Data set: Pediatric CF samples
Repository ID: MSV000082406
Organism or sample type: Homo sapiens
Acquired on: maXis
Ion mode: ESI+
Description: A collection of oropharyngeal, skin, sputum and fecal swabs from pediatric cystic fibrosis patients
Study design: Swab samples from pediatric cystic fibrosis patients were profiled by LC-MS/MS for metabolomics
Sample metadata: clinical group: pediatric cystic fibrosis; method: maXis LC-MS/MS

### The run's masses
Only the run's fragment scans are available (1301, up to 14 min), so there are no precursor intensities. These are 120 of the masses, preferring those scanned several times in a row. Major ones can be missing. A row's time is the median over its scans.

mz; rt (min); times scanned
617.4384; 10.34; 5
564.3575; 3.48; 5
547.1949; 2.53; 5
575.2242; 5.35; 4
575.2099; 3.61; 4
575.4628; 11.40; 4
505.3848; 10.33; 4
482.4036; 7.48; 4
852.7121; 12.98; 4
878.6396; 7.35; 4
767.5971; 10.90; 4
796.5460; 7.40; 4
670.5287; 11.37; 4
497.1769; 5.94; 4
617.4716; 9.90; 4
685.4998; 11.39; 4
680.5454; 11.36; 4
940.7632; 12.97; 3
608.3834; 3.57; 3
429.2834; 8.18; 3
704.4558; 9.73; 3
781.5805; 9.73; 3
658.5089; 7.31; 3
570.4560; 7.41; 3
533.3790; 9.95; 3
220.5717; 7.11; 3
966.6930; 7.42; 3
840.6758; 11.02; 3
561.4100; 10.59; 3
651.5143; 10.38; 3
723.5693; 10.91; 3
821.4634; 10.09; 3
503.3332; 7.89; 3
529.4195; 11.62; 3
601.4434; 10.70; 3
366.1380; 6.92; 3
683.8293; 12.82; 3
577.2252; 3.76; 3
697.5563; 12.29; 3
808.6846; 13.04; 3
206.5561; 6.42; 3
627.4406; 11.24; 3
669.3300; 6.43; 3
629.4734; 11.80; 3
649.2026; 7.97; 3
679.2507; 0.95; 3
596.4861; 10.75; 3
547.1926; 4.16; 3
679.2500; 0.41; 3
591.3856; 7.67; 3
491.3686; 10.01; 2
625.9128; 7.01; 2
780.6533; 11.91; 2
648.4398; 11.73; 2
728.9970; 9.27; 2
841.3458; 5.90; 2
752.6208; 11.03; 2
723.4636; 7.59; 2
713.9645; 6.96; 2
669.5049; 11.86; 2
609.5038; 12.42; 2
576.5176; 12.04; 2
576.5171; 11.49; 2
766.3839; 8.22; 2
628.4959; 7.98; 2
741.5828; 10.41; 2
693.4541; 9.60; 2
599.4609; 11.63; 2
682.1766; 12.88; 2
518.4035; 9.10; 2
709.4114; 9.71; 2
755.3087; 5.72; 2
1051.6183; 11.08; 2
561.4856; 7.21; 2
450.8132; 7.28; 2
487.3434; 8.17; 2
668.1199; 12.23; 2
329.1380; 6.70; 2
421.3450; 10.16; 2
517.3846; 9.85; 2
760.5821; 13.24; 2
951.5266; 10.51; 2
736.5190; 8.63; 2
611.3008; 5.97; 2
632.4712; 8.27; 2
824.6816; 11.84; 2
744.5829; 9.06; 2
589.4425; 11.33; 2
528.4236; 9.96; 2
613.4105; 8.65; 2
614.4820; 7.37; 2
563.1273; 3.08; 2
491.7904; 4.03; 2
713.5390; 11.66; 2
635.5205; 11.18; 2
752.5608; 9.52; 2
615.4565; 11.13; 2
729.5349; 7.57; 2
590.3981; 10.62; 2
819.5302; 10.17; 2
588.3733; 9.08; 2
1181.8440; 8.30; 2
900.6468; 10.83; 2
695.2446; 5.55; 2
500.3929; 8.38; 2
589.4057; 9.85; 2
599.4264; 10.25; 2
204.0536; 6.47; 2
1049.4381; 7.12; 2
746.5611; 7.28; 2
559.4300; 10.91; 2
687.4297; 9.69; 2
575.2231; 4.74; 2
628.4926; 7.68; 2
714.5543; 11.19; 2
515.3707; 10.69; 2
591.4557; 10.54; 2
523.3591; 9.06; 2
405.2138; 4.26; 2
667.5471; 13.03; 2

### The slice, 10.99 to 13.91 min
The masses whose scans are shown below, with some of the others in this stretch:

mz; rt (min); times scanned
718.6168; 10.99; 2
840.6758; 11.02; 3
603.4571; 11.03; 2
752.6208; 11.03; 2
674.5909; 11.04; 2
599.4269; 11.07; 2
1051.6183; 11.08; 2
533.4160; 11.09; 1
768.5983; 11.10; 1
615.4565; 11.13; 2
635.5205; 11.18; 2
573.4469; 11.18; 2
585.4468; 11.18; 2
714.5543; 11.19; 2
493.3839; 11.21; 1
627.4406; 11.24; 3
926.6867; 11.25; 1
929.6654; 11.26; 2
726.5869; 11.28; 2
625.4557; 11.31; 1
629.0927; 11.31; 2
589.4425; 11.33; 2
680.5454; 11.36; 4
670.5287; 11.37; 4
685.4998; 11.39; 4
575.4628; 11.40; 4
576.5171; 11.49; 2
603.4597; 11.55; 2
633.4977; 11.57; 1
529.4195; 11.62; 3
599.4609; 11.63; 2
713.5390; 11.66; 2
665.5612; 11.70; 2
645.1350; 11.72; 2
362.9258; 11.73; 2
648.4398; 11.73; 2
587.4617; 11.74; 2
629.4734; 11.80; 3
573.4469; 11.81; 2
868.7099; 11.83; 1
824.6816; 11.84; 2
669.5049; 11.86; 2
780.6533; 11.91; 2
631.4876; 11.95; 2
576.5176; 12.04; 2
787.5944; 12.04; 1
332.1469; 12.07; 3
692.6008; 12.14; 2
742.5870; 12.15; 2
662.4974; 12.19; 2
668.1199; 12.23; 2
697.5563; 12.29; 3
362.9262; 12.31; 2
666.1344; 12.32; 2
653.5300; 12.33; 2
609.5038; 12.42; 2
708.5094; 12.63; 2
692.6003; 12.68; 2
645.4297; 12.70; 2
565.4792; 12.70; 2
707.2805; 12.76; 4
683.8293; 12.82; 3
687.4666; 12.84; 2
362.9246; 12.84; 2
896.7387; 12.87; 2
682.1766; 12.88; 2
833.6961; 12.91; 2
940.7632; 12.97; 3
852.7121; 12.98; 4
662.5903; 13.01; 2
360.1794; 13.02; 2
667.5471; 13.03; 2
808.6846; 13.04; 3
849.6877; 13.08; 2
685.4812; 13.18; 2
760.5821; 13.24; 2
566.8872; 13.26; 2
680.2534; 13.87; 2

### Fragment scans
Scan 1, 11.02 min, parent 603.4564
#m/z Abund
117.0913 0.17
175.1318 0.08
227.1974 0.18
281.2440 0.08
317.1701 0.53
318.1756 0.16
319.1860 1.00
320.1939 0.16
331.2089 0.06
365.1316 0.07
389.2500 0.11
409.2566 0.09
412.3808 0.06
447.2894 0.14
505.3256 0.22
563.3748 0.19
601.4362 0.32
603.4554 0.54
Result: Tentative composition C35H64NaO6+. (p = 0.60).
Annotated peaks:
603.4554: C35H64NaO6+ (precursor)
319.1860: C17H28NaO4+
317.1701: C17H26NaO4+
281.2440: C16H34NaO2+
175.1318: C9H19O3+
117.0913: C6H13O2+
Structure candidates for C35H64O6 [M+Na]+, most likely first:
Giganin, CCCCCCCCCCCCCCC(O)C(O)CCC=CCCC(O)CCCCCC(O)CC1=CC(C)OC1=O 0.10
Murisolin, CCCCCCCCCCCCC(O)C1CCC(C(O)CCCCCCCCCCC(O)CC2=CC(C)OC2=O)O1 0.05
CCCCCCCCCCCCCCC(O)C1CC(O)C(CCCCCCCCCC(O)CC2=CC(C)OC2=O)O1 0.04
Corossoline, CCCCCCCCCCCCC(O)C1CCC(C(O)CCCCC(O)CCCCCCCC2=CC(C)OC2=O)O1 0.04
Longifolicin, CCCCCCCCCCCCCCC(O)C1CCC(C(O)CCC(O)CCCCCCCC2=CC(C)OC2=O)O1 0.03
other 0.74

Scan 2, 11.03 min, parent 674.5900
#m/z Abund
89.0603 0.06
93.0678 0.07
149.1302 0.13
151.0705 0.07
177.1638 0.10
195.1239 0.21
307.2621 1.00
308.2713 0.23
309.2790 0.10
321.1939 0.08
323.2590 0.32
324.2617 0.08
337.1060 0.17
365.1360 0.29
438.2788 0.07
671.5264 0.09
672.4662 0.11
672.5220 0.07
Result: Candidate ion formulas, none certain: C39H80NO7+ 0.61. Under C39H80NO7+: fragment formulas: 309.2790 C20H37O2+, 307.2621 C20H35O2+, 177.1638 C13H21+. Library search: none.

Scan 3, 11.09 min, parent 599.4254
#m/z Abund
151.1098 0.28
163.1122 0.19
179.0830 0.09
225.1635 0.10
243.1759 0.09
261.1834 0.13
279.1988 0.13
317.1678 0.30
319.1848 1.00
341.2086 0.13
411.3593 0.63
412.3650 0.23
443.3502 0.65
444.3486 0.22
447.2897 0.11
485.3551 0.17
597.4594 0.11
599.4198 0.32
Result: No confident formula. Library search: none.

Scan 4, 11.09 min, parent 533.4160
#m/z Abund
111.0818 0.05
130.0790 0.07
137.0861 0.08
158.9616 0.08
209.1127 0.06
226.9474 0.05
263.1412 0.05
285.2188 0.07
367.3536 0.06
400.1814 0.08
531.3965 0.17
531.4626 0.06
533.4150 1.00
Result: Tentative composition C31H58NaO5+. Another ion of the same compound would help confirm this.

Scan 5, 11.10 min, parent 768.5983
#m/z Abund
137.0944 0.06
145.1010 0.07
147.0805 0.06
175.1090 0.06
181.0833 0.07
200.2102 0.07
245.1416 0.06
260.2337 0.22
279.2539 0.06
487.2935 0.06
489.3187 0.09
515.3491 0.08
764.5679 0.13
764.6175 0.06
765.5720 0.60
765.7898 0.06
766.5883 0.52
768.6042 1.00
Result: Small ions: 145.1010 C11H13+. No confident formula. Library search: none.

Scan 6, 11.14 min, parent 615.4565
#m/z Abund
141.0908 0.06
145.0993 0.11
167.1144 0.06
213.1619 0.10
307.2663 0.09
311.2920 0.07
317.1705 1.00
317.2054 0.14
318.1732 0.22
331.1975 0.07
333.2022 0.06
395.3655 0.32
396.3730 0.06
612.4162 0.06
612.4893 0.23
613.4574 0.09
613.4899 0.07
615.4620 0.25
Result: Tentative composition C36H64NaO6+. (p = 0.60).
Annotated peaks:
333.2022: C18H30NaO4+
317.1705: C17H26NaO4+
311.2920: C20H39O2+
141.0908: C8H13O2+

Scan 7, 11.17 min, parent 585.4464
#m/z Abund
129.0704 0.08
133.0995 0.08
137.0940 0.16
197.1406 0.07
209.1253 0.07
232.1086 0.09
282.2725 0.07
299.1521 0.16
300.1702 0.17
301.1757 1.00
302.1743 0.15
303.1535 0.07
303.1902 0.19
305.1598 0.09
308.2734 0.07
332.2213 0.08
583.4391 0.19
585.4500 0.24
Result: Tentative composition C37H61O5+. A better scan would help confirm this. Much of the strong signal is not assigned to this ion.

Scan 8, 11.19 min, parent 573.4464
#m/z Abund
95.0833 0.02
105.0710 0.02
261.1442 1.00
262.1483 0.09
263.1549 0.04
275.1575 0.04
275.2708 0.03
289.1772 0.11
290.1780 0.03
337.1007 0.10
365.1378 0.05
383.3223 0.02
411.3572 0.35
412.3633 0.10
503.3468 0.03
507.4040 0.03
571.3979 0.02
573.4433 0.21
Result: Tentative composition C36H61O5+. A better scan would help confirm this. Much of the strong signal is not assigned to this ion.

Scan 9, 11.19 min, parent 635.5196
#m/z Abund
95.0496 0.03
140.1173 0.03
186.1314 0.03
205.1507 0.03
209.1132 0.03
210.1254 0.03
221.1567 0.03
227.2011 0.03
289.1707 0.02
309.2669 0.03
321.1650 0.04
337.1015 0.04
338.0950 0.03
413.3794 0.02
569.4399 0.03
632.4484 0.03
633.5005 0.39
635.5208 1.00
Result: Small ions: 140.1173 C7H14N3+, 95.0496 C6H7O+. No confident formula. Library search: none.

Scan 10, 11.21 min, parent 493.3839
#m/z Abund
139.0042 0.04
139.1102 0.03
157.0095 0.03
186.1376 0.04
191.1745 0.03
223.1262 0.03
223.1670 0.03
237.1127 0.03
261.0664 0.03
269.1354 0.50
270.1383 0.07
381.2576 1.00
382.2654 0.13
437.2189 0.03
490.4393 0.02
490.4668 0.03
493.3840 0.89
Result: Tentative composition C28H54NaO5+. A better scan would help confirm this.

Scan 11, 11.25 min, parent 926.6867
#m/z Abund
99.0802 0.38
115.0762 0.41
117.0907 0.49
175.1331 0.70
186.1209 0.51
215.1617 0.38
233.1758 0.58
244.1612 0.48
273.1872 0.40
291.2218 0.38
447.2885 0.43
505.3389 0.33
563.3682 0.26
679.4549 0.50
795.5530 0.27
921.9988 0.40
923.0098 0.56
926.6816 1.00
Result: Small ions: 117.0907 C6H13O2+, 99.0802 C6H11O+. No confident formula. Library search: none.

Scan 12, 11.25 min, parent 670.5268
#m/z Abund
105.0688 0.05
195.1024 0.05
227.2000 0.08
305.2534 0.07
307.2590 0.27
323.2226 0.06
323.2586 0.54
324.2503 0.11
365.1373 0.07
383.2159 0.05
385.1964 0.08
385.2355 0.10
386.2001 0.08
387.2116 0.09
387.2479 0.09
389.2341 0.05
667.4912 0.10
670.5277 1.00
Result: Small ions: 105.0688 C8H9+. No confident formula. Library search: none.

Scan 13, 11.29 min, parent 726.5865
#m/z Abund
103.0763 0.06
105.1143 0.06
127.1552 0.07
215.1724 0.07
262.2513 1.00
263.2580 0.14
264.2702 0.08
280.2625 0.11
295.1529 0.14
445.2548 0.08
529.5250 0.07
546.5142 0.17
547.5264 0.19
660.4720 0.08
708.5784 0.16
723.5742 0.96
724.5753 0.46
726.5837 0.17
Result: Likely formula C42H79NO8 ([M+H]+, ion C42H80NO8+).

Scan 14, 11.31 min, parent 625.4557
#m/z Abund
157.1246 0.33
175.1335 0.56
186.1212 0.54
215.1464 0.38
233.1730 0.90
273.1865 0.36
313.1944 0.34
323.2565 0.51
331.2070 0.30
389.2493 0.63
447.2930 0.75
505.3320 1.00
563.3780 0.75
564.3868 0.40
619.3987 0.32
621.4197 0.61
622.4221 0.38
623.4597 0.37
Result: No confident formula. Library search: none.

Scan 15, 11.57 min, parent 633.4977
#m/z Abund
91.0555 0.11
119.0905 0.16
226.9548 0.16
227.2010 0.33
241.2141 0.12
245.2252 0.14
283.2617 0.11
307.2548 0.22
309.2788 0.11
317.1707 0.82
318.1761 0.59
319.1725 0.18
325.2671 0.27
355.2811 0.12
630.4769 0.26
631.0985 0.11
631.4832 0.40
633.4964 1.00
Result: No confident formula. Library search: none.

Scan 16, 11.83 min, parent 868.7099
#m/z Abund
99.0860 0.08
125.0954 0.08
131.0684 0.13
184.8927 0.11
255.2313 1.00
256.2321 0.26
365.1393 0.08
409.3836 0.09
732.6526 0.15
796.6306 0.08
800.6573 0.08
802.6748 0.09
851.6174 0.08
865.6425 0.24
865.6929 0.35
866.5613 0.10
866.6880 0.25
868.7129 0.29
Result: No confident formula. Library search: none.

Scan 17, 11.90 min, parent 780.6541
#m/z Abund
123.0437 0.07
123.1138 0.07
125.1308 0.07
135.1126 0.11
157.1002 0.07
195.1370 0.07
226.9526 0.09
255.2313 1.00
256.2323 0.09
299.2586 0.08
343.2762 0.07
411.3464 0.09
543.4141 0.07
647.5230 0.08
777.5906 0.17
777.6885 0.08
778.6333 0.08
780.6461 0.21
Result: Small ions: 157.1002 C12H13+, 135.1126 C5H15N2O2+, 123.0437 C7H7O2+. No confident formula. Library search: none.

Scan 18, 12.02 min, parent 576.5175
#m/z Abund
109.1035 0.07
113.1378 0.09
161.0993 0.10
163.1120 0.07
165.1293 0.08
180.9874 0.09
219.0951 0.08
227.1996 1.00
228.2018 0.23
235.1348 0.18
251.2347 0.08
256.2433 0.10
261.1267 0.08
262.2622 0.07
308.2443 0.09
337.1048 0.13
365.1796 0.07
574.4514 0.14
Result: Likely formula C33H66O6 ([M+NH4]+, ion C33H70NO6+). A better scan would help confirm this. (p = 0.86).
Annotated peaks:
227.1996: C14H27O2+
163.1120: C11H15O+
Structure candidates for C33H66O6 [M+NH4]+, most likely first:
2-[2-[2-(2-tridecoxyethoxy)ethoxy]ethoxy]ethyl dodecanoate, CCCCCCCCCCCCCOCCOCCOCCOCCOC(=O)CCCCCCCCCCC 0.41
other 0.59

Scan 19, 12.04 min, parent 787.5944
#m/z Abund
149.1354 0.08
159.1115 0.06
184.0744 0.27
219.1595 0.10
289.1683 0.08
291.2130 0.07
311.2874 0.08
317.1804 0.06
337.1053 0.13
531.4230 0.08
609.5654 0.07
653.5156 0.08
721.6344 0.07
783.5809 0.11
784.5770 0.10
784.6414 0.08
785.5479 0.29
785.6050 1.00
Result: Tentative composition C43H84N2O8P+. Much of the strong signal is not assigned to this ion.

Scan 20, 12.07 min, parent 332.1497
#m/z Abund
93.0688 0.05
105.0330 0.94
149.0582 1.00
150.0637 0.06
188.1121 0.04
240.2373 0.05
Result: Tentative composition C18H22NO5+. A better scan would help confirm this.

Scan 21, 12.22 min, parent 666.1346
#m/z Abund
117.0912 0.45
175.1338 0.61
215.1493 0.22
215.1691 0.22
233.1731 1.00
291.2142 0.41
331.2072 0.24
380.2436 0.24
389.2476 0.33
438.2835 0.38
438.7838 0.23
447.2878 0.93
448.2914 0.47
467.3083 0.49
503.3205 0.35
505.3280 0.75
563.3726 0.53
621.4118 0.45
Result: Small ions: 117.0912 C6H13O2+. No confident formula. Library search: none.

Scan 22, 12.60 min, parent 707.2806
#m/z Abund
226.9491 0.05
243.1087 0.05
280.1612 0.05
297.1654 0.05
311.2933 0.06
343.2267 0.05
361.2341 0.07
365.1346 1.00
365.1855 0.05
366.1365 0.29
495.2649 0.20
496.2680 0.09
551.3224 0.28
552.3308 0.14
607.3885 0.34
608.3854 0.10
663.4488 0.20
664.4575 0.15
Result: Tentative composition C40H44NaO10+. A better scan would help confirm this.

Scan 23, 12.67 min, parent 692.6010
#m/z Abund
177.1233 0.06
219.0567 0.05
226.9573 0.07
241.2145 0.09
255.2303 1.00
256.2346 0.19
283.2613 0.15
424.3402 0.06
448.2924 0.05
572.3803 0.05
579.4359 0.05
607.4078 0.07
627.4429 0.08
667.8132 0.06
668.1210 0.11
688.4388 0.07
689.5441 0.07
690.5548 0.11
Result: Candidate ion formulas, none certain: C39H82NO8+ 0.09. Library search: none.

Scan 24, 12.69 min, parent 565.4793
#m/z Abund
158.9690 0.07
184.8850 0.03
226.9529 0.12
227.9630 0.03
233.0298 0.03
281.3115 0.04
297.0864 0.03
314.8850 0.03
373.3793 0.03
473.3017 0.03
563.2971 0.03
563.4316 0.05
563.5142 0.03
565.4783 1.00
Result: Tentative composition C33H66NaO5+. Another ion of the same compound would help confirm this.

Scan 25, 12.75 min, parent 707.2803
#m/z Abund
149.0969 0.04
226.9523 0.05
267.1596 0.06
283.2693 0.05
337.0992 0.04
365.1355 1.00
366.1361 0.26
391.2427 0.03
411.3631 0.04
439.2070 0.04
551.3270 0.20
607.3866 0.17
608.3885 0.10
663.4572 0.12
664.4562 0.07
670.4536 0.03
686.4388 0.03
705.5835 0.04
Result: Tentative composition C40H44NaO10+. (p = 0.58).
Annotated peaks:
267.1596: C15H23O4+

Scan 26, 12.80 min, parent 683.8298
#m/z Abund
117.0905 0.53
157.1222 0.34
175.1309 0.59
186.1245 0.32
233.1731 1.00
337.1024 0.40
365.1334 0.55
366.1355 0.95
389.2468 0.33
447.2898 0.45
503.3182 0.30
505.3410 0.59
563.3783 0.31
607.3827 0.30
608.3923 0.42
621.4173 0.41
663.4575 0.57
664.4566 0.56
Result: Small ions: 157.1222 C9H17O2+. No confident formula. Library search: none.

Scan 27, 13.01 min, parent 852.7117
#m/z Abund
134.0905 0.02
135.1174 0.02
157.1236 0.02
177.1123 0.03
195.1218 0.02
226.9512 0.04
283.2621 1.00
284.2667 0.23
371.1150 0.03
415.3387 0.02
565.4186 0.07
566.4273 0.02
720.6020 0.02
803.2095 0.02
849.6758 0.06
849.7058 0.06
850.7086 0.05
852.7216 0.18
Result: Tentative composition C47H98NO11+. (p = 0.65).
Annotated peaks:
283.2621: C18H35O2+
Structure candidates for C47H94O11 [M+NH4]+, most likely first:
CCCCCCCCCCCCCCCC(=O)OCCOCCOCCOCCOCCOCCOCCOCCOCCOCCCCCCCCCCCCC 0.50
other 0.50

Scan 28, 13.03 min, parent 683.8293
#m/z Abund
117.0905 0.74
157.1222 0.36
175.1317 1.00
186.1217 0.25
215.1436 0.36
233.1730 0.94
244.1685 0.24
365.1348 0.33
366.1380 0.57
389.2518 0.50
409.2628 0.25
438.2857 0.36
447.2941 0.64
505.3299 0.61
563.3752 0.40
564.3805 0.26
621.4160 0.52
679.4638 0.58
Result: Small ions: 157.1222 C9H17O2+. No confident formula. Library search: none.

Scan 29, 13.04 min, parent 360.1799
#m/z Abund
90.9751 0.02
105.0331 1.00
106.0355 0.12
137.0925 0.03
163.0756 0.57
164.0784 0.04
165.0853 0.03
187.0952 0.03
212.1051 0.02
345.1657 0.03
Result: [M+NH4]+ of C20H22O5; probably Di(propylene glycol) dibenzoate, CC(COCC(C)OC(=O)c1ccccc1)OC(=O)c1ccccc1 or a near isomer. (p = 0.81).
Annotated peaks:
163.0756: C10H11O2+
105.0331: C7H5O+
Structure candidates for C20H22O5 [M+NH4]+, most likely first:
Di(propylene glycol) dibenzoate, CC(COCC(C)OC(=O)c1ccccc1)OC(=O)c1ccccc1 0.39
2-(2-benzoyloxypropoxy)propyl benzoate, CC(COC(=O)c1ccccc1)OCC(C)OC(=O)c1ccccc1 0.14
2-(1-benzoyloxypropan-2-yloxy)propyl benzoate, CC(COC(=O)c1ccccc1)OC(C)COC(=O)c1ccccc1 0.06
3-(3-benzoyloxypropoxy)propyl benzoate, O=C(OCCCOCCCOC(=O)c1ccccc1)c1ccccc1 0.04
other 0.37

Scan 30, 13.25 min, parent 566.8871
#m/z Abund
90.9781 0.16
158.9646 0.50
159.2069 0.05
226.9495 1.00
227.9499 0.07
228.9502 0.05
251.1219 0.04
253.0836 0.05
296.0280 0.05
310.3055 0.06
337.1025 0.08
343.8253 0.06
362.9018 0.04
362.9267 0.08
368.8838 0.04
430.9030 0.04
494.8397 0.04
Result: Likely salt cluster ion. (p = 0.80)

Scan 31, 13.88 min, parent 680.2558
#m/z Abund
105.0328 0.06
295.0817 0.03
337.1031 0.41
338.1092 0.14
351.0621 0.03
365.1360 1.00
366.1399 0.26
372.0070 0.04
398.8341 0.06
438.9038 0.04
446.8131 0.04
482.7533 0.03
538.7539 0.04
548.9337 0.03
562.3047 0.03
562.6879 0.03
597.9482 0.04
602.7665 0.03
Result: Candidate ion formulas, none certain: C36H39N3NaO9+ 0.13. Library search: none.

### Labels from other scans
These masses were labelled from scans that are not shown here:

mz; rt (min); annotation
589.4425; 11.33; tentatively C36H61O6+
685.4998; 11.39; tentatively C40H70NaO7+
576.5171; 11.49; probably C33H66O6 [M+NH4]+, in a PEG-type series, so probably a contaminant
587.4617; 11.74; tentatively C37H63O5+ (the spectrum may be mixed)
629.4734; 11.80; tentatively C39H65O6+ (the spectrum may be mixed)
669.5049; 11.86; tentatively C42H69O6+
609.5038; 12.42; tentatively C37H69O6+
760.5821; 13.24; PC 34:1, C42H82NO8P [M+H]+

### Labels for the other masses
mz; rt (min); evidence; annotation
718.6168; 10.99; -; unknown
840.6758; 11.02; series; likely a PEG-type polymer or detergent, one of a series with steps of C2H4O
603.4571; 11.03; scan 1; tentatively C35H64NaO6+
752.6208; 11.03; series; likely a PEG-type polymer or detergent, one of a series with steps of C2H4O
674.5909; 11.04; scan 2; unknown
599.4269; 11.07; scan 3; unknown
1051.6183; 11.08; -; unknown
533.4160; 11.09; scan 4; tentatively C31H58NaO5+
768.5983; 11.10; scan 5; unknown
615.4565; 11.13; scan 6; tentatively C36H64NaO6+
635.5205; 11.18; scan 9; unknown
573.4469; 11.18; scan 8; tentatively C36H61O5+ (the spectrum may be mixed)
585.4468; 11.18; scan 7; tentatively C37H61O5+ (the spectrum may be mixed)
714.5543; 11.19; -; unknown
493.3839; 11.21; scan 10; tentatively C28H54NaO5+
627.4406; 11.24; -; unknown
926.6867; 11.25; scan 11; unknown
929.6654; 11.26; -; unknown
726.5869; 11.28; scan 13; probably C42H79NO8 [M+H]+
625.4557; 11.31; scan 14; unknown
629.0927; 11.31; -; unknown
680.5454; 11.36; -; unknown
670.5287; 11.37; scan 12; unknown
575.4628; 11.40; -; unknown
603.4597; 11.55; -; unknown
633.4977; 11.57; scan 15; unknown
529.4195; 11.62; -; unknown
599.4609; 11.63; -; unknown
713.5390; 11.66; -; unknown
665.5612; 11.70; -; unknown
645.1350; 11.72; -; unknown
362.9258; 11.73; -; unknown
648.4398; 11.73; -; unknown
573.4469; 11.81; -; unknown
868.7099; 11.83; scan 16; unknown
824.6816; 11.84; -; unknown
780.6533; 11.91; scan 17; unknown
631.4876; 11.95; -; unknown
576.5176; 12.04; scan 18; probably C33H66O6 [M+NH4]+
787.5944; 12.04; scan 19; tentatively C43H84N2O8P+ (the spectrum may be mixed)
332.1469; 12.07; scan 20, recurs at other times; tentatively C18H22NO5+ (perhaps background, or a peak's tail)
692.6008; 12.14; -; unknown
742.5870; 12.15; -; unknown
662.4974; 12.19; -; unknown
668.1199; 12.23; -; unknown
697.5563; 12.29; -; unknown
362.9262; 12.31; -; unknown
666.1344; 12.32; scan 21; unknown
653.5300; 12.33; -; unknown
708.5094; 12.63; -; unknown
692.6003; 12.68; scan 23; unknown
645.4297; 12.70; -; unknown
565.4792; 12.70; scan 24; tentatively C33H66NaO5+
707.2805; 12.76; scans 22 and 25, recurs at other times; tentatively C40H44NaO10+ (perhaps background, or a peak's tail)
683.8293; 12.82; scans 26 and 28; unknown
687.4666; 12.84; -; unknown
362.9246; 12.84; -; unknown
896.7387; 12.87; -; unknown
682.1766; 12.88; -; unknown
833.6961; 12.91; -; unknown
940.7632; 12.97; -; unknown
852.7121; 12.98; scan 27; tentatively C47H98NO11+
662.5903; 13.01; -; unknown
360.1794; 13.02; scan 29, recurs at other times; likely Di(propylene glycol) dibenzoate or an isomer, C20H22O5 [M+NH4]+, usually a lab contaminant (perhaps background, or a peak's tail)
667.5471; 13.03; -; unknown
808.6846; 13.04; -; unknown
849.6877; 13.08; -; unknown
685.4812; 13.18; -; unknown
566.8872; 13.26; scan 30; probably a salt cluster ion
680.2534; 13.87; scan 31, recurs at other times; unknown (perhaps background, or a peak's tail)